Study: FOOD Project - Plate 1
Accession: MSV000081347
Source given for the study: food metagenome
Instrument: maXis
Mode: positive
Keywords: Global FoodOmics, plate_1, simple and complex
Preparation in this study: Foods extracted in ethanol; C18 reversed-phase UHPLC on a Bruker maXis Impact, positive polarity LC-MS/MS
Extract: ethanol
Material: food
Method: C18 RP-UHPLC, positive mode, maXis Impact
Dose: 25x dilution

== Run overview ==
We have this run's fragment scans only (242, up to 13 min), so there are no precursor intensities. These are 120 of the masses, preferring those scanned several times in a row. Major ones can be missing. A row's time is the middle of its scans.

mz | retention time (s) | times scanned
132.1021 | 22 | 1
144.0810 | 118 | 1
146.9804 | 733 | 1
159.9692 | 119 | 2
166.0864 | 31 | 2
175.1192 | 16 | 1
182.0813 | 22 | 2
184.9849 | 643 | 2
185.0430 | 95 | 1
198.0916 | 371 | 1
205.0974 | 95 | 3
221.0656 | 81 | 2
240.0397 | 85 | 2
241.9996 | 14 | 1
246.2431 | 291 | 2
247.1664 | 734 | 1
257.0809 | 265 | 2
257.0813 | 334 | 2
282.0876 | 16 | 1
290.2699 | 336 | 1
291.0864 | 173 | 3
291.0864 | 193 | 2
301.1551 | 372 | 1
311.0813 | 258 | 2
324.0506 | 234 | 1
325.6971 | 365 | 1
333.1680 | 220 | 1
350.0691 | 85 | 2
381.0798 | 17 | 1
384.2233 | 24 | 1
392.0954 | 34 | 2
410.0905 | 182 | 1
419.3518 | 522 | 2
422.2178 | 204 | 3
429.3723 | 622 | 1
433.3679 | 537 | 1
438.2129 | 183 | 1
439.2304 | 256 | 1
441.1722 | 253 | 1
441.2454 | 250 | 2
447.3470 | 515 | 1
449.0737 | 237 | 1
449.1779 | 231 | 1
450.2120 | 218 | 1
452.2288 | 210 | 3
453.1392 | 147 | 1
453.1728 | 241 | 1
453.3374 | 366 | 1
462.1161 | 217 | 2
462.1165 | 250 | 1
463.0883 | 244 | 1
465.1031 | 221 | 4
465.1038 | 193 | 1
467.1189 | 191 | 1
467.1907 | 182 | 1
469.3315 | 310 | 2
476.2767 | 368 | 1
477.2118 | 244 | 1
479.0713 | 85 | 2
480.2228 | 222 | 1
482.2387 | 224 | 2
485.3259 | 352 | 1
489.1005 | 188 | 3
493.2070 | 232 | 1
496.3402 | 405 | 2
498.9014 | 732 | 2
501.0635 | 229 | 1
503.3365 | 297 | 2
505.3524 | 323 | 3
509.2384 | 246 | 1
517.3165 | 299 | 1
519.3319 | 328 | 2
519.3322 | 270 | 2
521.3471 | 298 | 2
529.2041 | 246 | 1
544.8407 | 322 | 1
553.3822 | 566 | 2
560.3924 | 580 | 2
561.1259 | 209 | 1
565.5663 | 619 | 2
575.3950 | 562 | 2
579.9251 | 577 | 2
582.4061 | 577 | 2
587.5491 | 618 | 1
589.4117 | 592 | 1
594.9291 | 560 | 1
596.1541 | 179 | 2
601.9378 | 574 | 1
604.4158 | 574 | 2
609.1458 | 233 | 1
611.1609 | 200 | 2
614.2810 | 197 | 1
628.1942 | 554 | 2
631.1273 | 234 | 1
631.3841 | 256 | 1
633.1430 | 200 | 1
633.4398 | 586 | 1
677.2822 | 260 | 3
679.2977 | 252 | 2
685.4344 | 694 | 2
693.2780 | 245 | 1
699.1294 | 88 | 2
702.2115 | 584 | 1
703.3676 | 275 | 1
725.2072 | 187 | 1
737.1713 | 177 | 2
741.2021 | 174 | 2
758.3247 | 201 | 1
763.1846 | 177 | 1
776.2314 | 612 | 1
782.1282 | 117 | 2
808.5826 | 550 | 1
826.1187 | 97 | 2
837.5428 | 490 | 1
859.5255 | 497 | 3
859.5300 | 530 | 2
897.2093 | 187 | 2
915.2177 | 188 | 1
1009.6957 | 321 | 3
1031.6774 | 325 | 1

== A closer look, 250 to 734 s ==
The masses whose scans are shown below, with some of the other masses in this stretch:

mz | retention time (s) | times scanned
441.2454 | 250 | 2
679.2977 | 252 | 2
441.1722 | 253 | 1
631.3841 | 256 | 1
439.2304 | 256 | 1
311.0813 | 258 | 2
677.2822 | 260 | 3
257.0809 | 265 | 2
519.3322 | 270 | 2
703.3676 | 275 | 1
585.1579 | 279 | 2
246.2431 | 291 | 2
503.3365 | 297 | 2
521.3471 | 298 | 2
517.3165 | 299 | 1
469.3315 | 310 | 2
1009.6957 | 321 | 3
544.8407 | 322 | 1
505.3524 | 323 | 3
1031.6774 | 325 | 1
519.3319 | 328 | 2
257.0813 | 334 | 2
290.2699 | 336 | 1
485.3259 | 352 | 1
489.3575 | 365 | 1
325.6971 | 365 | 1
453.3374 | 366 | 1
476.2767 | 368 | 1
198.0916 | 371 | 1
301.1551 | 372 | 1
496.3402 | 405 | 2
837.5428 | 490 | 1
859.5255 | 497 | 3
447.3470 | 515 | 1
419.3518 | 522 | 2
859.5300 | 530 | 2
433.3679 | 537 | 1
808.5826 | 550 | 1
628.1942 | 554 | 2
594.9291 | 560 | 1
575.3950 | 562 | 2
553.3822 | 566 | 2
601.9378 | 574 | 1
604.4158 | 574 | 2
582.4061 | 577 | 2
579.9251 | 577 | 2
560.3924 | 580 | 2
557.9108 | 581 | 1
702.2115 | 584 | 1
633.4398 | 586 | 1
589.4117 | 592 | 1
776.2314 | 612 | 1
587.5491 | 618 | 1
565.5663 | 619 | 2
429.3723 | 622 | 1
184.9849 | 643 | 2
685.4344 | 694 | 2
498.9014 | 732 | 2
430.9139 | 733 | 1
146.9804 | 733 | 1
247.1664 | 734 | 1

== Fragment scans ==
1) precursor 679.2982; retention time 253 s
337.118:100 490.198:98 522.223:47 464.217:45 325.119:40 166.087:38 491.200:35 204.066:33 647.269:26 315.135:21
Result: [M+H]+ of C35H42N4O10; best candidate, uncertain: Hv-NCC-1, COC(=O)C1C(=O)c2c([nH]c(Cc3[nH]c(C=O)c(C)c3CCO)c2C)C1c1[nH]c(CC2NC(=O)C(C(O)CO)=C2C)c(C)c1CCC(=O)O. (p = 0.69). Likely class: Tetrapyrroles and derivatives.
Ranked candidates for C35H42N4O10 [M+H]+: Hv-NCC-1, COC(=O)C1C(=O)c2c([nH]c(Cc3[nH]c(C=O)c(C)c3CCO)c2C)C1c1[nH]c(CC2NC(=O)C(C(O)CO)=C2C)c(C)c1CCC(=O)O 69% | not listed 31%

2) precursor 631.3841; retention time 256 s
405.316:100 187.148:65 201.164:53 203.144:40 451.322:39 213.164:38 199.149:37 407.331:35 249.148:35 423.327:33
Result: Ion formula C36H55O9+; adduct and structure open. (p = 0.97)

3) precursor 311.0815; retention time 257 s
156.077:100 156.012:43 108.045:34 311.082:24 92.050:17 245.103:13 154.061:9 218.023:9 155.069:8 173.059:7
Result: [M+H]+ of C12H14N4O4S, probably Sulfadimethoxine, COc1cc(NS(=O)(=O)c2ccc(N)cc2)nc(OC)n1. (p = 0.79). Likely class: Benzene and substituted derivatives.
Ranked candidates for C12H14N4O4S [M+H]+: Sulfadimethoxine, COc1cc(NS(=O)(=O)c2ccc(N)cc2)nc(OC)n1 79% | sulphamoprine, COc1cc(OC)nc(NS(=O)(=O)c2ccc(N)cc2)n1 9% | Sulfadoxine, COc1ncnc(NS(=O)(=O)c2ccc(N)cc2)c1OC 5% | not listed 7%

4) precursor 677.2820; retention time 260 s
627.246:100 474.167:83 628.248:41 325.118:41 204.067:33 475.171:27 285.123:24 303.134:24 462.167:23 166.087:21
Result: Ion C35H41N4O10+, likely [M+H]+ of C35H40N4O10; structure open. (p = 0.99). Likely class: Tetrapyrroles and derivatives.
Ranked candidates for C35H40N4O10 [M+H]+: Ep-PxB-3, COC(=O)C1C(=O)c2c([nH]c(Cc3[nH]c(C=O)c(C)c3CCO)c2C)C1c1[nH]c(C=C2NC(=O)C(C(O)CO)=C2C)c(C)c1CCC(=O)O (in silico) 11% | not listed 89%

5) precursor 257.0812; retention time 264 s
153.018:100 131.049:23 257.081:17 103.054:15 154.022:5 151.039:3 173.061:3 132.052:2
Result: Level 2: Pinocembrin | C15H12O4 | [M+H]+ | c12c(O)cc(O)cc1OC(c1ccccc1)CC2=O. (Phenylpropanoids and polyketides > Flavonoids)

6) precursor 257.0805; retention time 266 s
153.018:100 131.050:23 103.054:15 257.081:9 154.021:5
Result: Ion C15H13O4+, likely [M+H]+ of C15H12O4; structure open. (p = 0.98).
Ranked candidates for C15H12O4 [M+H]+: O=C1CC(=C2C=CCC=C2)Oc2cc(O)cc(O)c21 (in silico) 12% | O=C1C=C(O)CC(=O)C1=C(O)C=Cc1ccccc1 (in silico) 8% | not listed 80%

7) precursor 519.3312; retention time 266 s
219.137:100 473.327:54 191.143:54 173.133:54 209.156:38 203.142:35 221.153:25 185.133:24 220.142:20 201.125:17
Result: Losses from the precursor: CH2O2 to 473.327. Best ion formula, uncertain: C30H47O7+. A better scan would help confirm this.

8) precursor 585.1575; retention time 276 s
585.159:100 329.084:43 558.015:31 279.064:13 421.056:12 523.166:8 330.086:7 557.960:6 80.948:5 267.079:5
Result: Best ion formula, uncertain: C27H30NaO13+. A better scan would help confirm this.

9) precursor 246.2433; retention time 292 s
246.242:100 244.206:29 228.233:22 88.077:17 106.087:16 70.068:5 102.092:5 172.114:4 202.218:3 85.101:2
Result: Losses from the precursor: H2O to 228.233. Ion formula C14H32NO2+; adduct and structure open. A better scan would help confirm this.

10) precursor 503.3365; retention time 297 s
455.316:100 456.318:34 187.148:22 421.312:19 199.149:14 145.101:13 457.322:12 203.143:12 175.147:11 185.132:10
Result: Ion formula C30H47O6+; adduct and structure open. (p = 1.00)

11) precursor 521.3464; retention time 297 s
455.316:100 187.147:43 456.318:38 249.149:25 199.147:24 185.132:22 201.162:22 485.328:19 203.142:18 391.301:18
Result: Ion C30H49O7+, likely [M+H]+ of C30H48O7; structure open. (p = 0.98)

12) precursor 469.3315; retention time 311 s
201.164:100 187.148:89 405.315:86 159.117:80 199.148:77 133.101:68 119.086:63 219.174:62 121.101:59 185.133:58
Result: Ion formula C30H45O4+; adduct and structure open. (p = 1.00) Likely class: Prenol lipids.

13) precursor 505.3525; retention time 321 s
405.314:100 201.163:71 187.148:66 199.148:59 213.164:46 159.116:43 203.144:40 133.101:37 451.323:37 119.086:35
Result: Ion C30H49O6+, likely [M+H]+ of C30H48O6; structure open. (p = 0.99) Likely class: Prenol lipids.

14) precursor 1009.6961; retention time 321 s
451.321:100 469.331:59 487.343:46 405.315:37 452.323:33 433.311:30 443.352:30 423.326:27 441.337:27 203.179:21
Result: Comes out with scan 13, and together they fit one molecule, C30H48O6, as [M+H]+ there and [2M+H]+ here. From this scan alone: Formula: undetermined. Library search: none.

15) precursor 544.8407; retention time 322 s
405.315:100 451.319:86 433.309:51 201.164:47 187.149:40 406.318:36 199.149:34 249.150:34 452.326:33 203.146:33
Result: Formula: undetermined. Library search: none.

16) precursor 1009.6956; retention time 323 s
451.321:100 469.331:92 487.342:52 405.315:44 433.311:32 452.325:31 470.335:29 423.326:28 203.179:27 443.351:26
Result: Appears at about the same time as scan 13, and the two masses fit one molecule, C30H48O6, as [M+H]+ there and [2M+H]+ here. Without that clue: Formula: undetermined. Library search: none.

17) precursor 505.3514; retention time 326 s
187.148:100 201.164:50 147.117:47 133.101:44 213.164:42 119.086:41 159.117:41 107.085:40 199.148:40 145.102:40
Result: Ion formula C30H49O6+; adduct and structure open. (p = 1.00)

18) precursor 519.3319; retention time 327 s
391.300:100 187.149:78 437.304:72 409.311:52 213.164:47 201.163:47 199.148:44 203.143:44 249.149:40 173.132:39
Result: Tentatively CC1(C)CCC2(C(=O)O)CCC3(C)C(=CCC4C5(C)CC(O)C(O)C(C)(C(=O)O)C5CCC43C)C2C1O or a related isomer (C30H46O7, [M+H]+). (p = 0.68). Likely class: Prenol lipids.
Ranked candidates for C30H46O7 [M+H]+: CC1(C)CCC2(C(=O)O)CCC3(C)C(=CCC4C5(C)CC(O)C(O)C(C)(C(=O)O)C5CCC43C)C2C1O 7% | Corosin, CC1CCC2(C(=O)O)CCC3(C)C(=CCC4C5(C)CC(O)C(O)C(C)(C(=O)O)C5CCC43C)C2C1(C)O 4% | not listed 89%

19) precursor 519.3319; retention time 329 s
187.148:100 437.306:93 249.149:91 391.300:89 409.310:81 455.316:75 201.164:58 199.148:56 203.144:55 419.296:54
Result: Losses from the precursor: CH2O2 + H2O to 455.316. Tentatively CC1(C)CCC2(C(=O)O)CCC3(C)C(=CCC4C5(C)CC(O)C(O)C(C)(C(=O)O)C5CCC43C)C2C1O or a related isomer (C30H46O7, [M+H]+). (p = 0.68). Likely class: Prenol lipids.
Ranked candidates for C30H46O7 [M+H]+: CC1(C)CCC2(C(=O)O)CCC3(C)C(=CCC4C5(C)CC(O)C(O)C(C)(C(=O)O)C5CCC43C)C2C1O 7% | Corosin, CC1CCC2(C(=O)O)CCC3(C)C(=CCC4C5(C)CC(O)C(O)C(C)(C(=O)O)C5CCC43C)C2C1(C)O 4% | not listed 89%

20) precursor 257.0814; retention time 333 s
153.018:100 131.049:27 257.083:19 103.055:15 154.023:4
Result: Ion C15H13O4+, likely [M+H]+ of C15H12O4; structure open. (p = 0.98).
Ranked candidates for C15H12O4 [M+H]+: O=C1CC(=C2C=CCC=C2)Oc2cc(O)cc(O)c21 (in silico) 12% | O=C1C=C(O)CC(=O)C1=C(O)C=Cc1ccccc1 (in silico) 8% | not listed 80%

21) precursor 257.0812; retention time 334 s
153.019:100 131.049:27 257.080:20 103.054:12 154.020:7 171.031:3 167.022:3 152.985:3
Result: Ion C15H13O4+, likely [M+H]+ of C15H12O4; structure open. (p = 0.98).
Ranked candidates for C15H12O4 [M+H]+: O=C1CC(=C2C=CCC=C2)Oc2cc(O)cc(O)c21 (in silico) 12% | O=C1C=C(O)CC(=O)C1=C(O)C=Cc1ccccc1 (in silico) 8% | not listed 80%

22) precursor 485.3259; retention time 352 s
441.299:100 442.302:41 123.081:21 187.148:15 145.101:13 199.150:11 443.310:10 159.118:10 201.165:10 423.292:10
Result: Ion formula C30H45O5+; adduct and structure open.

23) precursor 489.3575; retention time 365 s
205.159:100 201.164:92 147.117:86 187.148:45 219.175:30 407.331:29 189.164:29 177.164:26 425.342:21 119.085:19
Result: C30H48O5, seen as [M+H]+. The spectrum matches euscaphic acid, CC1CCC2(C(=O)O)CCC3(C)C(=CCC4C5(C)CC(O)C(O)C(C)(C)C5CCC43C)C2C1(C)O (MSI level 2). The spectrum does not separate it from arjunic acid (CC1(C)CCC2(C(=O)O)CCC3(C)C(=CCC4C5(C)CC(O)C(O)C(C)(C)C5CCC43C)C2C1O). Compound class: Lipids and lipid-like molecules > Prenol lipids.

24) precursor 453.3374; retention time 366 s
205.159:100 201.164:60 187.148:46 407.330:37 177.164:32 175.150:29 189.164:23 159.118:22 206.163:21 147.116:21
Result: Elutes with scan 23, and the two masses fit one molecule, C30H48O5, as [M+H]+ there and [M+H-2H2O]+ here. Going by this scan only: Tentatively C=C(C)C1CCC2(C(=O)O)CCC3(C)C(CCC4C5(C)CCC(=O)C(C)(C)C5C(O)CC43C)C12 or a related isomer (C30H46O4, [M+H-H2O]+). (p = 0.53). Likely class: Prenol lipids.
Ranked candidates: C=C(C)C1CCC2(C(=O)O)CCC3(C)C(CCC4C5(C)CCC(=O)C(C)(C)C5C(O)CC43C)C12 as [M+H-H2O]+ 33% | CC(C)C1C2CC3(CCC4(C)C(=CCC5C6(C)CCC(=O)C(C)(C)C6CCC54C)C13)C(=O)O2 as [M+H]+ 4% | not listed 63%

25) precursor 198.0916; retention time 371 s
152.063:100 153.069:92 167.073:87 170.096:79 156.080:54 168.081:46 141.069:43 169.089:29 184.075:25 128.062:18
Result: Ion C13H12NO+, likely [M+H]+ of C13H11NO; structure open. (p = 0.97)

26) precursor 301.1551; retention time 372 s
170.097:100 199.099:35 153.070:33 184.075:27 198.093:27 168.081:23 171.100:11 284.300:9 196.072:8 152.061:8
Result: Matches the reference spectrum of Bifenazate. Formula C17H20N2O3, ion [M+H]+, structure CC(C)OC(=O)NNc1cc(-c2ccccc2)ccc1OC. Belongs to Benzenoids / Benzene and substituted derivatives.

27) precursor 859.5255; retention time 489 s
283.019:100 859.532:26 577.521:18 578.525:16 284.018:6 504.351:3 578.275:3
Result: A weak lead: PI 34:2, C43H79O13P, [M+Na]+. What was isolated is the M+2 isotope of that ion. (p = 0.58)

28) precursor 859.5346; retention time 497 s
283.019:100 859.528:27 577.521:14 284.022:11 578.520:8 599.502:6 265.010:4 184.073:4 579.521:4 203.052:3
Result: Ion C43H81NaO13P+, likely [M+Na]+ of C43H81O13P; structure open. (p = 0.96) Likely class: Glycerophospholipids.

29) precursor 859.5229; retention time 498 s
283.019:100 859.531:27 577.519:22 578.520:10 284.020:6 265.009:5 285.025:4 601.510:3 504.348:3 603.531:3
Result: A weak lead: PI 34:2, C43H79O13P, [M+Na]+. What was isolated is the M+2 isotope of that ion. (p = 0.68)

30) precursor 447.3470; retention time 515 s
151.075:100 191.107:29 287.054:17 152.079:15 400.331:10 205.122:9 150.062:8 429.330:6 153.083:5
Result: Best ion formula, uncertain: C28H47O4+. This spectrum alone may not be enough to confirm it. (p = 0.68).
Ranked candidates for C28H46O4 [M+H]+: 13'-Carboxy-gamma-tocopherol, Cc1c(O)cc2c(c1C)OC(C)(CCCC(C)CCCC(C)CCCC(C)C(=O)O)CC2 35% | CC1=C(C)C(=O)C(CCC(C)CCCC(C)CCCC(C)CCCC(C)C(=O)O)=CC1=O 4% | not listed 61%

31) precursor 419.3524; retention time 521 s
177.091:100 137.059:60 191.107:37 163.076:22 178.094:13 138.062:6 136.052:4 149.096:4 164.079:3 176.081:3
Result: Ion C27H47O3+, likely [M+H]+ of C27H46O3; structure open. (p = 0.97). Likely class: Prenol lipids.
Ranked candidates for C27H46O3 [M+H]+: Cc1cc(O)cc2c1OC(C)(CCCC(C)CCCC(C)CCCC(C)CO)CC2 49% | not listed 51%

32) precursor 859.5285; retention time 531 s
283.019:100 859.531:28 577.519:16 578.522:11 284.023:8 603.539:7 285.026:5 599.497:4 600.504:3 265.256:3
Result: Ion C43H81NaO13P+, likely [M+Na]+ of C43H81O13P; structure open. (p = 0.97) Likely class: Glycerophospholipids.

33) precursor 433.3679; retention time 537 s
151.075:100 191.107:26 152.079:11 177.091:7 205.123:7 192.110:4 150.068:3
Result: Ion C28H49O3+, likely [M+H]+ of C28H48O3; structure open. (p = 0.96) Likely class: Prenol lipids.

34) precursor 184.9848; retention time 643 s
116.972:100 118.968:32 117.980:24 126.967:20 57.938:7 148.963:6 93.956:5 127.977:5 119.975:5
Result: Reads as inorganic or metal-containing ion. (p = 0.80)

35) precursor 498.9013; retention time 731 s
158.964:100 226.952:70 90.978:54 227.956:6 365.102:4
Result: Reads as salt cluster ion. (p = 0.96)

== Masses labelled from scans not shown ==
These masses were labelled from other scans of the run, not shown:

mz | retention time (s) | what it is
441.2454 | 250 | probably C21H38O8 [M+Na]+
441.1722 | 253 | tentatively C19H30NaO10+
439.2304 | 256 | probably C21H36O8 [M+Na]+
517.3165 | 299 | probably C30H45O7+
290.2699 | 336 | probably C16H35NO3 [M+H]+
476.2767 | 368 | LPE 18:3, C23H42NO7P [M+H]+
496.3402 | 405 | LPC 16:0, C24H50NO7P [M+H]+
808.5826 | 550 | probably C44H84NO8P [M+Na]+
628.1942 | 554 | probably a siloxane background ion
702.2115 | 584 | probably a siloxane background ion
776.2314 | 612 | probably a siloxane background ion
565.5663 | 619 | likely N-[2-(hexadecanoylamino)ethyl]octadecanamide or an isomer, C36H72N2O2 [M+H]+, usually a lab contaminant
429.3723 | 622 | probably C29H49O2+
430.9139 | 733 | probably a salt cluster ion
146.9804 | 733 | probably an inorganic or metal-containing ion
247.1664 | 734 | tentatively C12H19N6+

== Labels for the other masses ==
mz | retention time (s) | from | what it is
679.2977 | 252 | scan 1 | tentatively Hv-NCC-1, C35H42N4O10 [M+H]+
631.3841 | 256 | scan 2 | C36H55O9+
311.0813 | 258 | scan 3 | likely Sulfadimethoxine, C12H14N4O4S [M+H]+, often an added standard
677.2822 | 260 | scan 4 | probably C35H40N4O10 [M+H]+
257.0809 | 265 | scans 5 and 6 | putatively Pinocembrin, C15H12O4 [M+H]+
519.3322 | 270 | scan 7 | tentatively C30H47O7+
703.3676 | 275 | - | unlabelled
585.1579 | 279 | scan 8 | tentatively C27H30NaO13+
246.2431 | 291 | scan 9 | probably C14H32NO2+
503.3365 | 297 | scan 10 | C30H47O6+
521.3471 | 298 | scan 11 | probably C30H48O7 [M+H]+
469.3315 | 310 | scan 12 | C30H45O4+
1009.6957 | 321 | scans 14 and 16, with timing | probably [2M+H]+ of the molecule that gives 505.3524 (C30H48O6)
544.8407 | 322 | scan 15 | unlabelled
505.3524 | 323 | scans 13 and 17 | probably C30H48O6 [M+H]+
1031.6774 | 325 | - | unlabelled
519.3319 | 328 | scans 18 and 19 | tentatively CC1(C)CCC2(C(=O)O)CCC3(C)C(=CCC4C5(C)CC(O)C(O)C(C)(C(=O)O)C5CCC43C)C2C1O or an isomer, C30H46O7 [M+H]+
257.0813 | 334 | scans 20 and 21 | probably C15H12O4 [M+H]+
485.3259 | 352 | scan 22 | probably C30H45O5+
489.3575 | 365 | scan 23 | putatively euscaphic acid or an isomer, C30H48O5 [M+H]+
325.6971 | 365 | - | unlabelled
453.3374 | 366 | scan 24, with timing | tentatively C=C(C)C1CCC2(C(=O)O)CCC3(C)C(CCC4C5(C)CCC(=O)C(C)(C)C5C(O)CC43C)C12 or an isomer, C30H46O4 [M+H-H2O]+, though it may just be [M+H-2H2O]+ of the molecule that gives 489.3575 (putatively euscaphic acid or an isomer)
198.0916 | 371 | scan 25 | probably C13H11NO [M+H]+
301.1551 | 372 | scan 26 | putatively Bifenazate, C17H20N2O3 [M+H]+
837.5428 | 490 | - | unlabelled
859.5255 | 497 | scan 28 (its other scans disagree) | probably C43H81O13P [M+Na]+
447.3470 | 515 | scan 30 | tentatively C28H47O4+
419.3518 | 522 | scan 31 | probably C27H46O3 [M+H]+
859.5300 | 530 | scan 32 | probably C43H81O13P [M+Na]+
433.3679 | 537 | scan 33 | probably C28H48O3 [M+H]+
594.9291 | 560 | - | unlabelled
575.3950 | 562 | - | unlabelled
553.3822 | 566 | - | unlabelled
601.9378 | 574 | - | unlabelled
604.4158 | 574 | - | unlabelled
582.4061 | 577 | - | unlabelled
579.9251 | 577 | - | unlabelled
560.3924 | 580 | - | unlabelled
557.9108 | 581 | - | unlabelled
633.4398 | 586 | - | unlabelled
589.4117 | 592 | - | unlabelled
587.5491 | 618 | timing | probably [M+Na]+ of the molecule that gives 565.5663 (likely N-[2-(hexadecanoylamino)ethyl]octadecanamide or an isomer), usually a lab contaminant
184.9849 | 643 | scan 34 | probably an inorganic or metal-containing ion
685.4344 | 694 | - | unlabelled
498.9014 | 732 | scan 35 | probably a salt cluster ion

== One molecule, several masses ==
- At 323 s, 2 masses probably come from one molecule, C30H48O6: 505.3524 [M+H]+ and 1009.6957 [2M+H]+.
- At 619 s, 2 masses probably come from one molecule, likely N-[2-(hexadecanoylamino)ethyl]octadecanamide or an isomer (C36H72N2O2), usually a lab contaminant: 565.5663 [M+H]+ and 587.5491 [M+Na]+.